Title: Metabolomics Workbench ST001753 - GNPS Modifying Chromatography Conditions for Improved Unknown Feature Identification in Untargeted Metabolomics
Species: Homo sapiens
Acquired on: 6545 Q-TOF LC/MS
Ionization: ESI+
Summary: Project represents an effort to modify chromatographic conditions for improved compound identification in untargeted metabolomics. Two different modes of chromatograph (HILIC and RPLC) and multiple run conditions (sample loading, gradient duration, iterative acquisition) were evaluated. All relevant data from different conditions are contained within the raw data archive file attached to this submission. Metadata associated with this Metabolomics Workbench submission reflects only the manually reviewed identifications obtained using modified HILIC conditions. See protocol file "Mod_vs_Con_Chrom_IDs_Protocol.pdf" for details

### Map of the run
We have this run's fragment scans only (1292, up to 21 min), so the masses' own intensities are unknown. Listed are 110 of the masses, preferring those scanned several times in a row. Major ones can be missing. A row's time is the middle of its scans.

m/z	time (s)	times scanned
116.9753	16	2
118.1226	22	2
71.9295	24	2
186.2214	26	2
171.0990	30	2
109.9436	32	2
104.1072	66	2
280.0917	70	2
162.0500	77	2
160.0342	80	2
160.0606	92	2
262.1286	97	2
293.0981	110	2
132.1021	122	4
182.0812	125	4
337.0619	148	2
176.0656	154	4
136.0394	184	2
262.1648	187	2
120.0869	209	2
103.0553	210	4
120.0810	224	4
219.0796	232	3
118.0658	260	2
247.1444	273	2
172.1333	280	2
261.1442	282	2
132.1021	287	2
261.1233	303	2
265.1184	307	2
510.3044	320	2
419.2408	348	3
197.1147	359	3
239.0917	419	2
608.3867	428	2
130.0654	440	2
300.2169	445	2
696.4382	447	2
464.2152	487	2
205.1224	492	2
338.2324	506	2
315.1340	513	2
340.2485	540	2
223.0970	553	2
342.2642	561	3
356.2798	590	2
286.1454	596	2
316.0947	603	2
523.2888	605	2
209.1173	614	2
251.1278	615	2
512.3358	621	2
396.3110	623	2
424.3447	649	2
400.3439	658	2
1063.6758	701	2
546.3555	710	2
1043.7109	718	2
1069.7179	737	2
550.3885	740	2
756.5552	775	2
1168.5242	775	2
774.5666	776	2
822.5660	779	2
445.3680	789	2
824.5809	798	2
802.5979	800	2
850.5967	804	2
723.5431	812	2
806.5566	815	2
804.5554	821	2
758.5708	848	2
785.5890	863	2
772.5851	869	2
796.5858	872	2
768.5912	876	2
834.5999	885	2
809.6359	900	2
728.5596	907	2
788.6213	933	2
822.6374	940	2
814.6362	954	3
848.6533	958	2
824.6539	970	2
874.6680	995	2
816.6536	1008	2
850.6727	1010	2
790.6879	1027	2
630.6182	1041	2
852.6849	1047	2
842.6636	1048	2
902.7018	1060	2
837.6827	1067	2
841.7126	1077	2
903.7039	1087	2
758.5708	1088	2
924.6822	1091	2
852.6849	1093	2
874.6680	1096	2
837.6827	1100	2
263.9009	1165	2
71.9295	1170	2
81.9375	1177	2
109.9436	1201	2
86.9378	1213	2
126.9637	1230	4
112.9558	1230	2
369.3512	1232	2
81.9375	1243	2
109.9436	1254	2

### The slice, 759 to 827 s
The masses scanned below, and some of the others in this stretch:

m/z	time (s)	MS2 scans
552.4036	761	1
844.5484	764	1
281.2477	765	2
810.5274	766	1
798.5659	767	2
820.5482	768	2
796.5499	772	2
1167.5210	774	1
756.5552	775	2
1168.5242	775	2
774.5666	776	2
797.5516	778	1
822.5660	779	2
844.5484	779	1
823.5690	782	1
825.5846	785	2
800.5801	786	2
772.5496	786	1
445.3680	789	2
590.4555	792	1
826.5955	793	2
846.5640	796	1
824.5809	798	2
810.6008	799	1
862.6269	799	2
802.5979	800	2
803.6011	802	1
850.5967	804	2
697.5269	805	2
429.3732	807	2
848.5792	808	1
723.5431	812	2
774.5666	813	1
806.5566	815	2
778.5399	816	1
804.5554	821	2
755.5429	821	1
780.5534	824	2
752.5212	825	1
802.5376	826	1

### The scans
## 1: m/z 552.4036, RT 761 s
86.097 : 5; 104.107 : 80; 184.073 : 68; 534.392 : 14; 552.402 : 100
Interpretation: Lipid: LPC 20:0 (C28H58NO7P, [M+H]+).
Assigned peaks:
86.097 C5H12N+
104.107 C5H14NO+
184.073 C5H15NO4P+
534.392 C28H57NO6P+ (H2O lost)
552.402 precursor

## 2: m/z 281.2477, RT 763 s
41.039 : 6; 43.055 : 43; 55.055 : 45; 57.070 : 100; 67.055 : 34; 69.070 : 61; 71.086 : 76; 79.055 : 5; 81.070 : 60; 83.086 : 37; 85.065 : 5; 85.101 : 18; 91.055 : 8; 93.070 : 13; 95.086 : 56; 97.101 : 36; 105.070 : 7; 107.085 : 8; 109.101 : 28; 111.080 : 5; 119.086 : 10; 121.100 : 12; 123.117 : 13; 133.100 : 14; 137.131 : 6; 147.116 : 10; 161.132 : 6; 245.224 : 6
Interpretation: Ion formula C18H33O2+; adduct and structure open.
Assigned peaks:
41.039 C3H5+
43.055 C3H7+
55.055 C4H7+
57.070 C4H9+
67.055 C5H7+
69.070 C5H9+
71.086 C5H11+
79.055 C6H7+
81.070 C6H9+
83.086 C6H11+ (C12H22O2 lost)
85.065 C5H9O+ (C13H24O lost)
85.101 C6H13+ (C12H20O2 lost)
91.055 C7H7+
93.070 C7H9+ (C11H24O2 lost)
95.086 C7H11+ (C11H22O2 lost)
97.101 C7H13+ (C11H20O2 lost)
105.070 C8H9+
107.085 C8H11+ (C10H22O2 lost)
109.101 C8H13+ (C10H20O2 lost)
111.080 C7H11O+ (C11H22O lost)
119.086 C9H11+
121.100 C9H13+ (C9H20O2 lost)
123.117 C9H15+ (C9H18O2 lost)
133.100 C10H13+
137.131 C10H17+ (C8H16O2 lost)
147.116 C11H15+

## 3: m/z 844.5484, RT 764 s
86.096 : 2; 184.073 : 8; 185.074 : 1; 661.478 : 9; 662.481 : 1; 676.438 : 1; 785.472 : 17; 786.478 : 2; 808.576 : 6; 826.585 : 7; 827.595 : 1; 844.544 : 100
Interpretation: Likely the lipid PC 38:6;O (C46H80NO9P, [M+Na]+).
Assigned peaks:
86.096 C5H12N+
785.472 C43H71NaO9P+ (C3H9N lost)
844.544 precursor

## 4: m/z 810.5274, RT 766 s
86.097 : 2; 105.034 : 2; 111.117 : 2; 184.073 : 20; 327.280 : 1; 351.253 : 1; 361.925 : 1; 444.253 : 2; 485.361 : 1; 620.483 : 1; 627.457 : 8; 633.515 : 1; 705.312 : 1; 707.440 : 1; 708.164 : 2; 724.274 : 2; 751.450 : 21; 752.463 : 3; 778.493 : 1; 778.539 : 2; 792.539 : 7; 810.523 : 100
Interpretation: Mass differences fit C3H9N to 751.450. Small ions: 111.117 C8H15+. Formula: undetermined. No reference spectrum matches.

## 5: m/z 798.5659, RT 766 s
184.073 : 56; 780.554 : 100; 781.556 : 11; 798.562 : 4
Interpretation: C44H81NO9P+; most likely C44H80NO9P as [M+H]+. No structure assigned. Likely class: Glycerophospholipids.
Assigned peaks:
184.073 C5H15NO4P+
780.554 C44H79NO8P+ (H2O lost)
798.562 precursor

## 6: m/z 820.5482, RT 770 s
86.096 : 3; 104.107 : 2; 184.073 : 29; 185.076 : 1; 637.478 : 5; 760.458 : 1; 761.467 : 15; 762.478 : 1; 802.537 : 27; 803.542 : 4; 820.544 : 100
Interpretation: Elutes with scan 5, and the two masses fit one molecule, C44H80NO9P, as [M+H]+ there and [M+Na]+ here. Without that clue: Likely the lipid PC 38:7;O (C46H78NO9P, [M+H]+).
Assigned peaks:
86.096 C5H12N+
104.107 C5H14NO+
184.073 C5H15NO4P+
802.537 C46H77NO8P+ (H2O lost)
820.544 precursor

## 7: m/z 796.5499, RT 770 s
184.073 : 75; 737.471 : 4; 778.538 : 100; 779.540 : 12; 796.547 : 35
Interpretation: Likely the lipid PC 36:5;O (C44H78NO9P, [M+H]+).
Assigned peaks:
184.073 C5H15NO4P+
737.471 C41H70O9P+ (C3H9N lost)
778.538 C44H77NO8P+ (H2O lost)
796.547 precursor

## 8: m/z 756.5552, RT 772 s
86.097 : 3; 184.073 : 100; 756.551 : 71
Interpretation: PC 34:3, C42H78NO8P, [M+H]+; phosphatidylcholine by its class-specific fragments. Only the total of carbons and double bonds is known.
Assigned peaks:
184.073 C5H15NO4P+
756.551 precursor

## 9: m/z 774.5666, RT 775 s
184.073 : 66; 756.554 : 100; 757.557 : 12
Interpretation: C42H81NO9P+; most likely C42H80NO9P as [M+H]+. No structure assigned. Likely class: Glycerophospholipids.
Assigned peaks:
184.073 C5H15NO4P+
756.554 C42H79NO8P+ (H2O lost)

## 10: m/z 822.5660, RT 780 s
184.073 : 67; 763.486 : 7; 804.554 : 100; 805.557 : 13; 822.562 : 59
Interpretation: Likely the lipid PC 38:6;O (C46H80NO9P, [M+H]+).
Assigned peaks:
184.073 C5H15NO4P+
763.486 C43H72O9P+ (C3H9N lost)
804.554 C46H79NO8P+ (H2O lost)
822.562 precursor

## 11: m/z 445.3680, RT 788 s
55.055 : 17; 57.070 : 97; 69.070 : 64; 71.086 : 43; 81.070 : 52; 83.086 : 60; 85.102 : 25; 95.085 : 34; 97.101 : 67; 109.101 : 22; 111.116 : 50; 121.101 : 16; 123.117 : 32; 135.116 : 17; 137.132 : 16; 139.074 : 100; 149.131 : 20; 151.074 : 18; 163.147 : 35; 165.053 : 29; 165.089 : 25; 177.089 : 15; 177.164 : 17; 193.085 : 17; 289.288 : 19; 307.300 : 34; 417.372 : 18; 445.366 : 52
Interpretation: Ion formula C29H49O3+; adduct and structure open.
Assigned peaks:
55.055 C4H7+
57.070 C4H9+
69.070 C5H9+
71.086 C5H11+
81.070 C6H9+
83.086 C6H11+
85.102 C6H13+
95.085 C7H11+
97.101 C7H13+
109.101 C8H13+
111.116 C8H15+
121.101 C9H13+
123.117 C9H15+
135.116 C10H15+
137.132 C10H17+
139.074 C8H11O2+
149.131 C11H17+
163.147 C12H19+
177.164 C13H21+
193.085 C11H13O3+
289.288 C21H37+ (C8H12O3 lost)
307.300 C21H39O+ (C8H10O2 lost)
417.372 C28H49O2+ (CO lost)
445.366 precursor
Candidates for C29H48O3 [M+H]+, with the chance of each:
0.06 CC(=CC(=O)c1c(C)c(O)c(C)c(C)c1O)CCCC(C)CCCC(C)CCCC(C)C
0.03 CC(=CCC1=C(C)C(=O)C2(C)OC2(C)C1=O)CCCC(C)CCCC(C)CCCC(C)C
0.03 Cc1c(C)c2c(c(C=O)c1O)CCC(C)(CCCC(C)CCCC(C)CCCC(C)C)O2
0.03 Cc1cc2c(c(C)c1O)C(=O)CC(C)(CCCC(C)CCCC(C)CCCCC(C)C)O2 (in silico)
0.85 none of these

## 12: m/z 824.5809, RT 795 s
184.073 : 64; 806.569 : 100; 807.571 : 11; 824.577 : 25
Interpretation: Likely the lipid PC 38:5;O (C46H82NO9P, [M+H]+).
Assigned peaks:
184.073 C5H15NO4P+
806.569 C46H81NO8P+ (H2O lost)
824.577 precursor

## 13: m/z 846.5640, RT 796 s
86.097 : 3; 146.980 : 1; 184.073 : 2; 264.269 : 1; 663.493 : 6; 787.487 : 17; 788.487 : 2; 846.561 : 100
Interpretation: Elutes with scan 12, and together they fit one molecule, C46H82NO9P, as [M+H]+ there and [M+Na]+ here. [M+Na]+ of PC 38:5;O, C46H82NO9P.
Assigned peaks:
787.487 C43H73NaO9P+ (C3H9N lost)
846.561 precursor

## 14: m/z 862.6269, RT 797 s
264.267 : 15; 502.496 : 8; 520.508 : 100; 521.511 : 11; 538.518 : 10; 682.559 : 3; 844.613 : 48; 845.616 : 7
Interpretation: C46H88NO13+; most likely C46H87NO13 as [M+H]+. No structure assigned. Likely class: Sphingolipids.
Assigned peaks:
264.267 C18H34N+
502.496 C34H64NO+
520.508 C34H66NO2+
538.518 C34H68NO3+
844.613 C46H86NO12+ (H2O lost)

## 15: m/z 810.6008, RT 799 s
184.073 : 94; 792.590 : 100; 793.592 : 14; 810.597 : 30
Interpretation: Level 3: PC 38:4 | C46H84NO8P | [M+H]+. Only the total of carbons and double bonds is known.
Assigned peaks:
184.073 C5H15NO4P+
792.590 C46H83NO7P+ (H2O lost)
810.597 precursor

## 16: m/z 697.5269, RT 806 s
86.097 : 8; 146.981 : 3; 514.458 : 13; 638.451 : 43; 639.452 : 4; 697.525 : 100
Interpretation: [M+Na]+ of SM 32:1;O2, C37H75N2O6P.
Assigned peaks:
86.097 C5H12N+
514.458 C32H61NNaO2+ (C5H14NO4P lost)
638.451 C34H66NNaO6P+ (C3H9N lost)
697.525 precursor

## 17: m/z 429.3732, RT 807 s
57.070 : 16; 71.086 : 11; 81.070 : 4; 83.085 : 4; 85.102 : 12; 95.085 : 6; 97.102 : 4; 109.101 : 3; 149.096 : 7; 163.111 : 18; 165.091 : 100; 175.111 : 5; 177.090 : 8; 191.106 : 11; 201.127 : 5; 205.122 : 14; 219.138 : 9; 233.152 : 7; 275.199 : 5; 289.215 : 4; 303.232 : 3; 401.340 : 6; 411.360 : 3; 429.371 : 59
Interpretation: Ion formula C29H49O2+; adduct and structure open. Likely class: Prenol lipids.
Assigned peaks:
57.070 C4H9+
71.086 C5H11+
85.102 C6H13+
95.085 C7H11+
149.096 C10H13O+
163.111 C11H15O+
165.091 C10H13O2+
175.111 C12H15O+
177.090 C11H13O2+
191.106 C12H15O2+
201.127 C14H17O+
205.122 C13H17O2+
219.138 C14H19O2+
233.152 C15H21O2+ (C14H28 lost)
275.199 C18H27O2+ (C11H22 lost)
401.340 C27H45O2+ (C2H4 lost)
429.371 precursor

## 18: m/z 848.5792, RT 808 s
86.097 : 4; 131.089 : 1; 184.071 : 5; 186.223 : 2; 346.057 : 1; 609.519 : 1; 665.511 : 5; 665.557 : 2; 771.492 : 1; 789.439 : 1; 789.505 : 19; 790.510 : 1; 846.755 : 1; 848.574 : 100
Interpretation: [M+Na]+ of PC 38:4;O, C46H84NO9P.
Assigned peaks:
86.097 C5H12N+
789.505 C43H75NaO9P+ (C3H9N lost)
848.574 precursor

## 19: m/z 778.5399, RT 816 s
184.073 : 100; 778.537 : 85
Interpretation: C44H77NO8P+; most likely C44H76NO8P as [M+H]+. No structure assigned.
Assigned peaks:
184.073 C5H15NO4P+
778.537 precursor

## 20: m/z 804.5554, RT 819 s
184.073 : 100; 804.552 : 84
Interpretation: [M+H]+ of PC 38:7, C46H78NO8P.
Assigned peaks:
184.073 C5H15NO4P+
804.552 precursor

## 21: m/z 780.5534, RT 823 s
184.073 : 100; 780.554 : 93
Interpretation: C44H79NO8P+; most likely C44H78NO8P as [M+H]+. No structure assigned. Likely class: Glycerophospholipids.
Assigned peaks:
184.073 C5H15NO4P+
780.554 precursor

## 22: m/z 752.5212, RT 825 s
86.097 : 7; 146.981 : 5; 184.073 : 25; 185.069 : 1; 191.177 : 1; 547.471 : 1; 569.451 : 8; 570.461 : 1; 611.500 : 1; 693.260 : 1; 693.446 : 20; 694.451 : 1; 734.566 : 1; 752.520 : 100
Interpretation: Ion formula C40H76NNaO8P+; adduct and structure open.
Assigned peaks:
86.097 C5H12N+
146.981 C2H5NaO4P+
693.446 C37H67NaO8P+ (C3H9N lost)
752.520 precursor

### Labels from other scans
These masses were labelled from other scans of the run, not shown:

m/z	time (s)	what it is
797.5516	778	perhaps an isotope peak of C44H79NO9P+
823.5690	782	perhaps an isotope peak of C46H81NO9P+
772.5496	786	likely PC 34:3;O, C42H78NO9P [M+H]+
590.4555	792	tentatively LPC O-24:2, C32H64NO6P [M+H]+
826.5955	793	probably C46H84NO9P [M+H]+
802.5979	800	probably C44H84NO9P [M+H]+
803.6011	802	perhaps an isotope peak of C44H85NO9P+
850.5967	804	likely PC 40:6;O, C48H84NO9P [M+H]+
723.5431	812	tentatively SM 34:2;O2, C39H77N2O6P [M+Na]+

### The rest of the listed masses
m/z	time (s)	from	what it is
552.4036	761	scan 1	LPC 20:0, C28H58NO7P [M+H]+
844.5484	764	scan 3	likely PC 38:6;O, C46H80NO9P [M+Na]+
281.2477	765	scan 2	C18H33O2+
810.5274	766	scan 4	unlabelled
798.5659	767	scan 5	probably C44H80NO9P [M+H]+
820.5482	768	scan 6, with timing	likely PC 38:7;O, C46H78NO9P [M+H]+, though it may just be [M+Na]+ of the molecule that gives 798.5659 (C44H80NO9P)
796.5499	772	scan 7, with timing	likely PC 36:5;O, C44H78NO9P [M+H]+, though it may just be [M+Na]+ of the molecule that gives 774.5666 (C42H80NO9P)
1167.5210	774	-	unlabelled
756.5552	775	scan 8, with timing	PC 34:3, C42H78NO8P [M+H]+, though it may just be [M+H-H2O]+ of the molecule that gives 774.5666 (C42H80NO9P)
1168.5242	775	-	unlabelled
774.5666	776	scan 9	probably C42H80NO9P [M+H]+
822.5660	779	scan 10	likely PC 38:6;O, C46H80NO9P [M+H]+
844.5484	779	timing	probably [M+Na]+ of the molecule that gives 822.5660 (likely PC 38:6;O)
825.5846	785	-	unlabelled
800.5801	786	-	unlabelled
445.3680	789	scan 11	C29H49O3+
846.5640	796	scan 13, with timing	probably [M+Na]+ of the molecule that gives 824.5809 (likely PC 38:5;O)
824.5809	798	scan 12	likely PC 38:5;O, C46H82NO9P [M+H]+
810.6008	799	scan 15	PC 38:4, C46H84NO8P [M+H]+
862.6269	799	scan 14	probably C46H87NO13 [M+H]+
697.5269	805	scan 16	SM 32:1;O2, C37H75N2O6P [M+Na]+
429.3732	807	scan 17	C29H49O2+
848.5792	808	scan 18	PC 38:4;O, C46H84NO9P [M+Na]+
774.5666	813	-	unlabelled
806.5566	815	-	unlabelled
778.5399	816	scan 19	probably C44H76NO8P [M+H]+
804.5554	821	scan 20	PC 38:7, C46H78NO8P [M+H]+
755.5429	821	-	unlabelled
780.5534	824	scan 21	probably C44H78NO8P [M+H]+
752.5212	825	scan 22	C40H76NNaO8P+
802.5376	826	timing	probably [M+Na]+ of the molecule that gives 780.5534 (C44H78NO8P)

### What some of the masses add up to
- At 779 s, 2 masses probably come from one molecule, likely PC 38:6;O (C46H80NO9P): 822.5660 [M+H]+ and 844.5484 [M+Na]+.
- At 798 s, 2 masses probably come from one molecule, likely PC 38:5;O (C46H82NO9P): 824.5809 [M+H]+ and 846.5640 [M+Na]+.
- At 824 s, 2 masses probably come from one molecule, C44H78NO8P: 780.5534 [M+H]+ and 802.5376 [M+Na]+.